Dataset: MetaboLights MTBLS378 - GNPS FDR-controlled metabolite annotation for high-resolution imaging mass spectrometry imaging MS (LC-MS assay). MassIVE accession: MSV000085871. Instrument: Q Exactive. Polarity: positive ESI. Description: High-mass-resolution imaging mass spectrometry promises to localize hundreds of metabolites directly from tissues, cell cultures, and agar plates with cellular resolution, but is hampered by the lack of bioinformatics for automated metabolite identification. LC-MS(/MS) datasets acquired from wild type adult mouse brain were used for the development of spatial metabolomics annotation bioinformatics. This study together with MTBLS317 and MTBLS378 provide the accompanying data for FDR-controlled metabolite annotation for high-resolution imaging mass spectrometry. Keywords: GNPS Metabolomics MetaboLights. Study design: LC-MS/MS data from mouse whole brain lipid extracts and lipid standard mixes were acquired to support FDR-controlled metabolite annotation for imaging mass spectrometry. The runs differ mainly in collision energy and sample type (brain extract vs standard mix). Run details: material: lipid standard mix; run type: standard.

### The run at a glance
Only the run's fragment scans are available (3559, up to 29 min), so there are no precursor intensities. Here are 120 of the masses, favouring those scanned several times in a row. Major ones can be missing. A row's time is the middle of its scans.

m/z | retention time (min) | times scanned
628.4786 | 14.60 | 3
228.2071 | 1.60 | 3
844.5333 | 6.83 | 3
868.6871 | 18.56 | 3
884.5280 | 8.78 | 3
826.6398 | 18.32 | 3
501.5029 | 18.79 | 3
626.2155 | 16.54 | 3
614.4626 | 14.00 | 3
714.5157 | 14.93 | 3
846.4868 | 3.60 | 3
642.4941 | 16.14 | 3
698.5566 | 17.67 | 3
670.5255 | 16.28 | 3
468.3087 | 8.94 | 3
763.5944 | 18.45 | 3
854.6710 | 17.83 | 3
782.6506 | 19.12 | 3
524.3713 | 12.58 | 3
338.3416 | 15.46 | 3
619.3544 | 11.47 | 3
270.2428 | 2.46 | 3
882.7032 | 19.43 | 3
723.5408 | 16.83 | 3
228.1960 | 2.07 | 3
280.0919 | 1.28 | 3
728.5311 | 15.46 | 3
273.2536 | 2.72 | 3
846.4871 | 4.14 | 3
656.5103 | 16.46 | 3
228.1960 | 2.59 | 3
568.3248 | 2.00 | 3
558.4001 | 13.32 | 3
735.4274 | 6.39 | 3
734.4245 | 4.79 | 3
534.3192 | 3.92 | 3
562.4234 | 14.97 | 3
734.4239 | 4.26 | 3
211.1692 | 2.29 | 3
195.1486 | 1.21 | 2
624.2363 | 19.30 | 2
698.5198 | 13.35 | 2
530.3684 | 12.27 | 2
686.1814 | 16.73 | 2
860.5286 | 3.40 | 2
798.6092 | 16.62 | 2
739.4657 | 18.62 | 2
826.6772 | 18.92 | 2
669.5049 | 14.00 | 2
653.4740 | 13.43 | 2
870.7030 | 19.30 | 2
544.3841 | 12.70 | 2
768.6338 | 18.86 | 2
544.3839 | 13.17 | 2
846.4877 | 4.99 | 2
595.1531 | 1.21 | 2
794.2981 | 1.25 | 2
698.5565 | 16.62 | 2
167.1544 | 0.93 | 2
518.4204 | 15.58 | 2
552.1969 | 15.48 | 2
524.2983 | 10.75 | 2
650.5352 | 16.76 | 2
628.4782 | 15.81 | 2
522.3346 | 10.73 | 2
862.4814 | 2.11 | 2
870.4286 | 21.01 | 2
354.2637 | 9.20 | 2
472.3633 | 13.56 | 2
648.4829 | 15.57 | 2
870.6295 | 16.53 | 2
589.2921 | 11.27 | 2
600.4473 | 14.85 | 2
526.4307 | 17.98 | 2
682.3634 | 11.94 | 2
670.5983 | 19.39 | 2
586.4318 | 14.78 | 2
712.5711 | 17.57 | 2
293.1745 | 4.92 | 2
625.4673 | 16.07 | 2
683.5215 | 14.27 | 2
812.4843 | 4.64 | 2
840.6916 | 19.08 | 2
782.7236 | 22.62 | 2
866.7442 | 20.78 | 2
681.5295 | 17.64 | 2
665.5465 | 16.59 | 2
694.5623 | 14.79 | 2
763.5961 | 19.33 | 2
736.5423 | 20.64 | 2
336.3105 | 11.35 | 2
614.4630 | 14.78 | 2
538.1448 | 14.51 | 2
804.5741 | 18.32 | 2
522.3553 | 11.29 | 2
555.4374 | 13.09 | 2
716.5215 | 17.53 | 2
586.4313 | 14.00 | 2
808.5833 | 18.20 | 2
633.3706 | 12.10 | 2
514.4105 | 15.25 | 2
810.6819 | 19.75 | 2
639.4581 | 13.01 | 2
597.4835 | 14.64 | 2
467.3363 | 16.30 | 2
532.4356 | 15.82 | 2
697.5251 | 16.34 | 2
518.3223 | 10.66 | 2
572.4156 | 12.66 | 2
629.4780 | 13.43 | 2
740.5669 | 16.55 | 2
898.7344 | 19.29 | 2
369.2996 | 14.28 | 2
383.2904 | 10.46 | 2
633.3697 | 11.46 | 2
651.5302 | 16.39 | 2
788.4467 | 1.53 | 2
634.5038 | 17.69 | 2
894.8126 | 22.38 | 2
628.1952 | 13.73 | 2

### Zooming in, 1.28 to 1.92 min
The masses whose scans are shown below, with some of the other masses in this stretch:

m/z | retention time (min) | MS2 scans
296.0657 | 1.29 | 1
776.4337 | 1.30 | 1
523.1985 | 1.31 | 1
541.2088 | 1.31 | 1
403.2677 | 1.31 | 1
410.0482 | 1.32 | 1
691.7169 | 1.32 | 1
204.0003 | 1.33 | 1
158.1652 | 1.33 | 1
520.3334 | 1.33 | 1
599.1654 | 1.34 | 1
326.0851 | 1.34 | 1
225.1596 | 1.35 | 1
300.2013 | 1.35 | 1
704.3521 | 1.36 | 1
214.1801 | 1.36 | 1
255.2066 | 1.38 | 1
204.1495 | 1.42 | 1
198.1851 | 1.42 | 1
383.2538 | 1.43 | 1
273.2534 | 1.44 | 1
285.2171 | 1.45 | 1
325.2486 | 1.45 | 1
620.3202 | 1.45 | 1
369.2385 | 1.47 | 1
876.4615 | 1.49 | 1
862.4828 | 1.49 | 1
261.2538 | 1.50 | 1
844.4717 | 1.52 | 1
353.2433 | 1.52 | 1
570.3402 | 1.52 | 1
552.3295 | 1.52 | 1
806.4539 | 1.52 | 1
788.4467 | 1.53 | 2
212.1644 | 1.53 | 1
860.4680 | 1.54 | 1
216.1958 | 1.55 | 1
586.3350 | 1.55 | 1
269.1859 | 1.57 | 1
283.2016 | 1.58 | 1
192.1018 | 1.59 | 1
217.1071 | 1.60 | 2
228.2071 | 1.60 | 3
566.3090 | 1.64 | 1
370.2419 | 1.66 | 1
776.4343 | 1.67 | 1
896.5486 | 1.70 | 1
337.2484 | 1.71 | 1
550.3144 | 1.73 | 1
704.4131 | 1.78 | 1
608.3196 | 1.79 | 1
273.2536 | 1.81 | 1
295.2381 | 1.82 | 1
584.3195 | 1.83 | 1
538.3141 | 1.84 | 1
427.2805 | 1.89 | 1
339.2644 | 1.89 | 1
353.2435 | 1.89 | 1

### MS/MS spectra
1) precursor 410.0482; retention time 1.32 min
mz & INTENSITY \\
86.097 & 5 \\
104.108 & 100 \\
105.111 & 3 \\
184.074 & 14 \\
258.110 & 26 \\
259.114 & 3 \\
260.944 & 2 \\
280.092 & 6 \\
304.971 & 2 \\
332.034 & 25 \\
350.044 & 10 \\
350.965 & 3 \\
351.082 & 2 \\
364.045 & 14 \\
Losses from the precursor: CH2O2 to 364.045. Small ions: 104.108 C5H14NO+, 86.097 C5H12N+. Possible markers: 104.108 (choline).

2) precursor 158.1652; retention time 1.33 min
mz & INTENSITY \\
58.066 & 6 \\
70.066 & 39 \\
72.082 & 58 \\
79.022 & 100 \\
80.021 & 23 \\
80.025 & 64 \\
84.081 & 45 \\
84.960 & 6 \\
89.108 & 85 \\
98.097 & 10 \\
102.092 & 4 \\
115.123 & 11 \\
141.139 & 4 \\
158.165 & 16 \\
Ion C8H20N3+, likely [M+H]+ of C8H19N3; structure open. (p = 0.90). Class: Organonitrogen compounds.
Possible structures for C8H19N3 [M+H]+ (probability): NCC=CCNCCCCN (in silico): 0.15 | CNCCCNCC=CCN (in silico): 0.03 | none of these: 0.82
Peak formulas, by exact mass: 58.066: C3H8N+ (C5H12N2 lost) | 70.066: C4H8N+ (C4H12N2 lost) | 72.082: C4H10N+ (C4H10N2 lost) | 84.081: C5H10N+ (C3H10N2 lost) | 89.108: C4H13N2+ (C4H7N lost) | 98.097: C6H12N+ (C2H8N2 lost) | 115.123: C6H15N2+ (C2H5N lost) | 158.165: precursor

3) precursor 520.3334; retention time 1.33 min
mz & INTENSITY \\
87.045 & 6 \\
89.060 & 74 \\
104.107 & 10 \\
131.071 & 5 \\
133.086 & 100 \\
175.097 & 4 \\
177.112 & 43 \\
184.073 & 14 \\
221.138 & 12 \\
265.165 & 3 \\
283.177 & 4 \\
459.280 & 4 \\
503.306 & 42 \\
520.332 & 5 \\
Composition C22H50NO12+; not identified further. (p = 1.00). Class: Organooxygen compounds.
Peak formulas, by exact mass: 87.045: C4H7O2+ | 89.060: C4H9O2+ | 131.071: C6H11O3+ | 133.086: C6H13O3+ | 175.097: C8H15O4+ | 177.112: C8H17O4+ | 221.138: C10H21O5+ | 283.177: C12H27O7+ | 503.306: C22H47O12+ (NH3 lost) | 520.332: precursor

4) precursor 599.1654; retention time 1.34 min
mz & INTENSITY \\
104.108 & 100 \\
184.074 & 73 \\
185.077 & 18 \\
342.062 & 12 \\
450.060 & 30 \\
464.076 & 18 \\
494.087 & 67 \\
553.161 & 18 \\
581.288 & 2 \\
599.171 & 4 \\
Losses from the precursor: CH2O2 to 553.161. Small ions: 104.108 C5H14NO+. Possible markers: 104.108 (choline). Ranked ion formulas (unconfirmed): C32H27N2O10+, score 0.35.

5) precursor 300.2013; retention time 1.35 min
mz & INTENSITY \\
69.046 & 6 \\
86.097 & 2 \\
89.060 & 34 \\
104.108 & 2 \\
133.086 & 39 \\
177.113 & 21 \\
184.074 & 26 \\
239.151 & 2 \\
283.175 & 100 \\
Best structure, with high confidence: Hexaethylene glycol, OCCOCCOCCOCCOCCOCCO (C12H26O7, [M+NH4]+). (p = 0.90). Class: Organooxygen compounds.
Possible structures for C12H26O7 [M+NH4]+ (probability): Hexaethylene glycol, OCCOCCOCCOCCOCCOCCO: 0.90 | none of these: 0.10
Peak formulas, by exact mass: 89.060: C4H9O2+ | 133.086: C6H13O3+ | 283.175: C12H27O7+ (NH3 lost)

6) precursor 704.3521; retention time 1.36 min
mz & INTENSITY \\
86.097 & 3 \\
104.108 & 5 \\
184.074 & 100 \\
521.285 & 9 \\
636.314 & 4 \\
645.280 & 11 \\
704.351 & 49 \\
Losses from the precursor: C3H9N to 645.280. Small ions: 104.108 C5H14NO+.

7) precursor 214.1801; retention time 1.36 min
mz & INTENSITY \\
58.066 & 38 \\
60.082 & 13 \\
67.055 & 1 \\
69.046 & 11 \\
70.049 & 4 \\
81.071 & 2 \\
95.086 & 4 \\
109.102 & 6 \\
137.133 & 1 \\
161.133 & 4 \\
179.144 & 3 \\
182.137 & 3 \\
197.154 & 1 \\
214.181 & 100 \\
Composition C12H24NO2+; not identified further. (p = 0.99).
Possible structures for C12H24NO2 [M]+ (probability): [1-(carboxymethyl)cyclohexyl]methyl-trimethylazanium, C[N+](C)(C)CC1(CC(=O)O)CCCCC1: 0.43 | none of these: 0.57
Peak formulas, by exact mass: 58.066: C3H8N+ (C9H16O2 lost) | 60.082: C3H10N+ (C9H14O2 lost) | 81.071: C6H9+ (C6H15NO2 lost) | 95.086: C7H11+ (C5H13NO2 lost) | 109.102: C8H13+ (C4H11NO2 lost) | 161.133: C12H17+ (2 H2O + NH3 lost) | 179.144: C12H19O+ (H2O + NH3 lost) | 214.181: precursor

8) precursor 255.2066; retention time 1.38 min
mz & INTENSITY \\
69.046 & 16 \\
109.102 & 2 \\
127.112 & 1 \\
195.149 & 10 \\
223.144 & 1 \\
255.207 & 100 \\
Composition C14H27N2O2+; not identified further. This ion alone may not settle the call. (p = 0.97).
Peak formulas, by exact mass: 69.046: C3H5N2+ (C11H22O2 lost) | 109.102: C8H13+ (C6H14N2O2 lost) | 127.112: C8H15O+ (C6H12N2O lost) | 195.149: C11H19N2O+ (C3H8O lost) | 255.207: precursor

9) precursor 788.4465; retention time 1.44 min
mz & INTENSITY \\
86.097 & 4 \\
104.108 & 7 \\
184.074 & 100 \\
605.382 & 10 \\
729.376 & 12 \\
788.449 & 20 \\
Losses from the precursor: C3H9N to 729.376. Small ions: 104.108 C5H14NO+.

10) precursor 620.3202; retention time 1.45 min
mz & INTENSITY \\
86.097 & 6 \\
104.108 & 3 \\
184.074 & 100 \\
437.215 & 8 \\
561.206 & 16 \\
Small ions: 86.097 C5H12N+. Ranked ion formulas (unconfirmed): C29H51NO11P+, score 0.40; C34H47NNaO8+, score 0.26.

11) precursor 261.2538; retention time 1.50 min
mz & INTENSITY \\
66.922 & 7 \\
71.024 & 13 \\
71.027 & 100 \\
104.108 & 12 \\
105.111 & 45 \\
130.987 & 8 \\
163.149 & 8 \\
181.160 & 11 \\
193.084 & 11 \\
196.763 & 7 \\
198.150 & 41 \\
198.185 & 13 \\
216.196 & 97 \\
Losses from the precursor: C2H7N to 216.196.

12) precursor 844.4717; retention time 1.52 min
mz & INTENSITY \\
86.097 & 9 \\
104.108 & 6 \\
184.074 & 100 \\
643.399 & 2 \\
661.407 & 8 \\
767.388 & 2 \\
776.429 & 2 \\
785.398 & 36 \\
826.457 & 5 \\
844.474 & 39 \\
Losses from the precursor: C3H9N to 785.398. Small ions: 104.108 C5H14NO+, 86.097 C5H12N+.

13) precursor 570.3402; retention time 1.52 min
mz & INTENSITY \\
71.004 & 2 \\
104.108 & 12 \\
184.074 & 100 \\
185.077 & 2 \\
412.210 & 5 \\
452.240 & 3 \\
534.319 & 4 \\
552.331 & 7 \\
Tentatively the lipid LPC 18:1;O3 (C26H52NO10P, [M+H]+). (p = 0.92).
Peak formulas, by exact mass: 104.108: C5H14NO+ | 412.210: C17H35NO8P+ (C9H18O2 lost) | 534.319: C26H49NO8P+ (2 H2O lost) | 552.331: C26H51NO9P+ (H2O lost)

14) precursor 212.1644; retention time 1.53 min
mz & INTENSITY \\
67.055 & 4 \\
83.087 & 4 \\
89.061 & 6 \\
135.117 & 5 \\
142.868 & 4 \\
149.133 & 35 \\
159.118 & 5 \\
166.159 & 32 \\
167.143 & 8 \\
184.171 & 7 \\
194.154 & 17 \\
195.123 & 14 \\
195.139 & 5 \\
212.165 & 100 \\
Tentative composition C12H22NO2+. The call may need more than this one scan. (p = 0.84).
Peak formulas, by exact mass: 67.055: C5H7+ (C7H15NO2 lost) | 83.087: C6H11+ (C6H11NO2 lost) | 135.117: C10H15+ (C2H7NO2 lost) | 149.133: C11H17+ (CH5NO2 lost) | 159.118: C12H15+ (2 H2O + NH3 lost) | 166.159: C11H20N+ (CH2O2 lost) | 167.143: C11H19O+ (CH3NO lost) | 184.171: C11H22NO+ (CO lost) | 194.154: C12H20NO+ (H2O lost) | 195.139: C12H19O2+ (NH3 lost) | 212.165: precursor

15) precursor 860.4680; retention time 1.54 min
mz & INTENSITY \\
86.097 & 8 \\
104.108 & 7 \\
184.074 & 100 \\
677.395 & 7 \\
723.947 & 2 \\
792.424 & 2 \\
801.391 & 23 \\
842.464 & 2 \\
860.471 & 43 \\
Small ions: 104.108 C5H14NO+, 86.097 C5H12N+.

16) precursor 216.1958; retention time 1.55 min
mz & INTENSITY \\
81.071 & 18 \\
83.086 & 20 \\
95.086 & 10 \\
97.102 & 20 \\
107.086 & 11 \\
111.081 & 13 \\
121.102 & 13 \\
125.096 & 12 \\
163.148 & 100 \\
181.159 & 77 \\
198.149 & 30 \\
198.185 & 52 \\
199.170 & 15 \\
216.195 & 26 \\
Composition C12H26NO2+; not identified further. (p = 1.00).
Peak formulas, by exact mass: 81.071: C6H9+ | 83.086: C6H11+ (C6H15NO2 lost) | 95.086: C7H11+ | 97.102: C7H13+ (C5H13NO2 lost) | 107.086: C8H11+ | 111.081: C7H11O+ | 121.102: C9H13+ | 163.148: C12H19+ (2 H2O + NH3 lost) | 181.159: C12H21O+ (H2O + NH3 lost) | 198.185: C12H24NO+ (H2O lost) | 199.170: C12H23O2+ (NH3 lost) | 216.195: precursor

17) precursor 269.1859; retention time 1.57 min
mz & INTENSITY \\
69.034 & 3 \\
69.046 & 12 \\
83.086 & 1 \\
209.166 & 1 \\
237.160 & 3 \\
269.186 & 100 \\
Tentative composition C14H25N2O3+. (p = 0.58).
Peak formulas, by exact mass: 69.034: C4H5O+ | 69.046: C3H5N2+ | 83.086: C6H11+ (C8H14N2O3 lost) | 209.166: C12H21N2O+ (C2H4O2 lost) | 237.160: C13H21N2O2+ (CH4O lost) | 269.186: precursor

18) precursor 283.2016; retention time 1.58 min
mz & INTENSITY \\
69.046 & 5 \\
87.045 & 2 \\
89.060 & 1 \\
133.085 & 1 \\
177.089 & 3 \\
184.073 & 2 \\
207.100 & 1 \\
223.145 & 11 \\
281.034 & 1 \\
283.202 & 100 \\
Small ions: 89.060 C4H9O2+, 87.045 C4H7O2+.

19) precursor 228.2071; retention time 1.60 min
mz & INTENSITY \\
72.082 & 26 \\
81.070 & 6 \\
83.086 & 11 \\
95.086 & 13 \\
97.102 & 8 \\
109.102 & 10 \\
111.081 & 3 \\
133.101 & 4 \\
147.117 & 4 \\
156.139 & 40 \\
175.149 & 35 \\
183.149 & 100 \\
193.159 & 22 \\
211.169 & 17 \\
Tentative composition C12H26N3O+. A better scan would help confirm this. (p = 0.90).
Peak formulas, by exact mass: 72.082: C4H10N+ (C8H16N2O lost) | 81.070: C6H9+ (C6H17N3O lost) | 83.086: C6H11+ (C6H15N3O lost) | 95.086: C7H11+ (C5H15N3O lost) | 97.102: C7H13+ (C5H13N3O lost) | 109.102: C8H13+ (C4H13N3O lost) | 156.139: C9H18NO+ (C3H8N2 lost) | 183.149: C10H19N2O+ (C2H7N lost)

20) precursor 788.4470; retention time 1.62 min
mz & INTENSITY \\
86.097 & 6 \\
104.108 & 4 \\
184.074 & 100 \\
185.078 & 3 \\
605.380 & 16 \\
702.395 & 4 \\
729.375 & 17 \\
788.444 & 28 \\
Losses from the precursor: C3H9N to 729.375. Small ions: 86.097 C5H12N+.

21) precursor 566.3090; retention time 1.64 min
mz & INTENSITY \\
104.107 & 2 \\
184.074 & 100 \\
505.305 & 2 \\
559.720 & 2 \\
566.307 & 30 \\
Ranked ion formulas (unconfirmed): C31H45NNaO7+, score 0.24.

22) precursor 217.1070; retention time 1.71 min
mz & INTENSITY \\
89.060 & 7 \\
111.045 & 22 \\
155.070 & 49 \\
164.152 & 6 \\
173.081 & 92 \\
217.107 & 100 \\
Tentatively Lactone G (AA-DEG), O=C1CCCCC(=O)OCCOCCO1 (C10H16O5, [M+H]+). A better scan would help confirm this. (p = 0.58).
Possible structures for C10H16O5 [M+H]+ (probability): Lactone G (AA-DEG), O=C1CCCCC(=O)OCCOCCO1: 0.58 | none of these: 0.42
Peak formulas, by exact mass: 89.060: C4H9O2+ (C6H8O3 lost) | 111.045: C6H7O2+ (C4H10O3 lost) | 155.070: C8H11O3+ (C2H6O2 lost) | 173.081: C8H13O4+ (C2H4O lost) | 217.107: precursor

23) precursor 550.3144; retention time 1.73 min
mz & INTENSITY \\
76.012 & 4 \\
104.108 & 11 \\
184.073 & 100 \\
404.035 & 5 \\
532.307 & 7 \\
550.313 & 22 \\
Composition C26H49NO9P+; not identified further. (p = 0.95). Class: Glycerophospholipids.
Peak formulas, by exact mass: 104.108: C5H14NO+ | 532.307: C26H47NO8P+ (H2O lost) | 550.313: precursor

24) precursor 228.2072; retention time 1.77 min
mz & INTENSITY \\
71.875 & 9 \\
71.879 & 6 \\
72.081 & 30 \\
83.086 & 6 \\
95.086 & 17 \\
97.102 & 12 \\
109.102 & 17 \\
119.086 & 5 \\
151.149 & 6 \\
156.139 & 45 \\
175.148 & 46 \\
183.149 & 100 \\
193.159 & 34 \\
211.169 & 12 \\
Tentative composition C12H26N3O+. A better scan would help confirm this. (p = 0.90).
Peak formulas, by exact mass: 72.081: C4H10N+ (C8H16N2O lost) | 83.086: C6H11+ (C6H15N3O lost) | 95.086: C7H11+ (C5H15N3O lost) | 97.102: C7H13+ (C5H13N3O lost) | 109.102: C8H13+ (C4H13N3O lost) | 119.086: C9H11+ | 151.149: C11H19+ (CH7N3O lost) | 156.139: C9H18NO+ (C3H8N2 lost) | 183.149: C10H19N2O+ (C2H7N lost)

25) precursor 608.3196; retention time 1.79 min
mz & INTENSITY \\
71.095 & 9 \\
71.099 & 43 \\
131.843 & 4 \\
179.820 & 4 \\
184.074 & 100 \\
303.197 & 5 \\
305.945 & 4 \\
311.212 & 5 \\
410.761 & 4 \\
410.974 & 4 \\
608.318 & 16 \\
Tentative composition C28H51NO11P+. (p = 0.52).
Possible structures for C28H50NO11P [M+H]+ (probability): 2-(prostaglandin G2)-glycero-3-phosphocholine, CCCCCC(C=CC1C2CC(OO2)C1CC=CCCCC(=O)OC(CO)COP(=O)([O-])OCC[N+](C)(C)C)OO: 0.39 | none of these: 0.61
Peak formulas, by exact mass: 303.197: C19H27O3+ | 608.318: precursor

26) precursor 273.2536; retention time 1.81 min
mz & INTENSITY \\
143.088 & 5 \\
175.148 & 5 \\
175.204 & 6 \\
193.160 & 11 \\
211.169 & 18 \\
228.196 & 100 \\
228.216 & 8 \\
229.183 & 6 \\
Tentative composition C15H33N2O2+. (p = 0.70).
Peak formulas, by exact mass: 228.196: C13H26NO2+ (C2H7N lost)

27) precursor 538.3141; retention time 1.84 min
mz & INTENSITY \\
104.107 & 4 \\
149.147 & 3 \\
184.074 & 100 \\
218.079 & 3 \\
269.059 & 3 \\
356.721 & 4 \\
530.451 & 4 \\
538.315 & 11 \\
Ranked ion formulas (unconfirmed): C25H49NO9P+, score 0.71; C30H45NNaO6+, score 0.08. If right, neutral C25H48NO9P, [M+H]+.

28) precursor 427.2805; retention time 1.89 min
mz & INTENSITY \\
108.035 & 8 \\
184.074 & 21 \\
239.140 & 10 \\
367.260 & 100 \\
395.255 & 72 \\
Losses from the precursor: CH4O to 395.255, C2H4O2 to 367.260. Ranked ion formulas (unconfirmed): C22H39N2O6+, score 0.65. If right, neutral C22H38N2O6, [M+H]+. If C22H39N2O6+: fragments: 395.255 C21H35N2O5+, 367.260 C20H35N2O4+, 239.140 C12H19N2O3+.

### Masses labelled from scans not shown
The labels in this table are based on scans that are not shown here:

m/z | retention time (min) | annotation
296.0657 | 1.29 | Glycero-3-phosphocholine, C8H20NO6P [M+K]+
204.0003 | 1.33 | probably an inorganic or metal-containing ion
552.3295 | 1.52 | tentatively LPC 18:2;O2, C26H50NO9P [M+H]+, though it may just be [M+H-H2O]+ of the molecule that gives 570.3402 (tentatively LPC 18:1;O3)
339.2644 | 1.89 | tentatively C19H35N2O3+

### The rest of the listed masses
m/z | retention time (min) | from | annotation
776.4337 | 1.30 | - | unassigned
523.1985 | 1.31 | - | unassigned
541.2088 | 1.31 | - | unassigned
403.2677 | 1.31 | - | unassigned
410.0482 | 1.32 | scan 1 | unassigned
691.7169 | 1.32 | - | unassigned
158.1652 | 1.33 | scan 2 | probably C8H19N3 [M+H]+
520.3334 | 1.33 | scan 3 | C22H50NO12+
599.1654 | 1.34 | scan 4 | unassigned
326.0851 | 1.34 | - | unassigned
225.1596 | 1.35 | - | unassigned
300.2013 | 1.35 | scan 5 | Hexaethylene glycol, C12H26O7 [M+NH4]+, usually a lab contaminant
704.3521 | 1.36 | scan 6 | unassigned
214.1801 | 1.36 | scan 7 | C12H24NO2+
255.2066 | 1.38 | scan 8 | probably C14H27N2O2+
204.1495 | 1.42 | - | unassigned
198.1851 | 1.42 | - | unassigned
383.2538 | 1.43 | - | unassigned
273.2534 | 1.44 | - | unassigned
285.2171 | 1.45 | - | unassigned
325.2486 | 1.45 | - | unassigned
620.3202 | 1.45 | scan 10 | unassigned
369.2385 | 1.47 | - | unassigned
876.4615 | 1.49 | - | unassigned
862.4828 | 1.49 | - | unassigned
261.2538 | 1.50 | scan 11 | unassigned
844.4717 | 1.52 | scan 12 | unassigned
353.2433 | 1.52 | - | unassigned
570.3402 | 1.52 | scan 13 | tentatively LPC 18:1;O3, C26H52NO10P [M+H]+
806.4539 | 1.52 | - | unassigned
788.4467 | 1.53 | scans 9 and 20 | unassigned
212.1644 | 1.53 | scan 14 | tentatively C12H22NO2+
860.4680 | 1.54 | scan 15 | unassigned
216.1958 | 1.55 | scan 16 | C12H26NO2+
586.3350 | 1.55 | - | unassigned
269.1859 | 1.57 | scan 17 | tentatively C14H25N2O3+
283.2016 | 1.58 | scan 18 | unassigned
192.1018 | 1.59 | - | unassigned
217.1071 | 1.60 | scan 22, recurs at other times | tentatively Lactone G (AA-DEG), C10H16O5 [M+H]+, usually a lab contaminant (perhaps background, or a peak's tail)
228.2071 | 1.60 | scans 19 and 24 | tentatively C12H26N3O+
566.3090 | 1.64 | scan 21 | unassigned
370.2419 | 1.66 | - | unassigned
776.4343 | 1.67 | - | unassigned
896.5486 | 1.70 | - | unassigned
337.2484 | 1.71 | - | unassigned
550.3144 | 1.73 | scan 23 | C26H49NO9P+
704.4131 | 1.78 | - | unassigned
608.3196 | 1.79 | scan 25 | tentatively C28H51NO11P+
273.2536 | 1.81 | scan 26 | tentatively C15H33N2O2+
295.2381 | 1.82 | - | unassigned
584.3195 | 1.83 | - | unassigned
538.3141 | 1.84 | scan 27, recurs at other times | unassigned (perhaps background, or a peak's tail)
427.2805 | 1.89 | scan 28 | unassigned
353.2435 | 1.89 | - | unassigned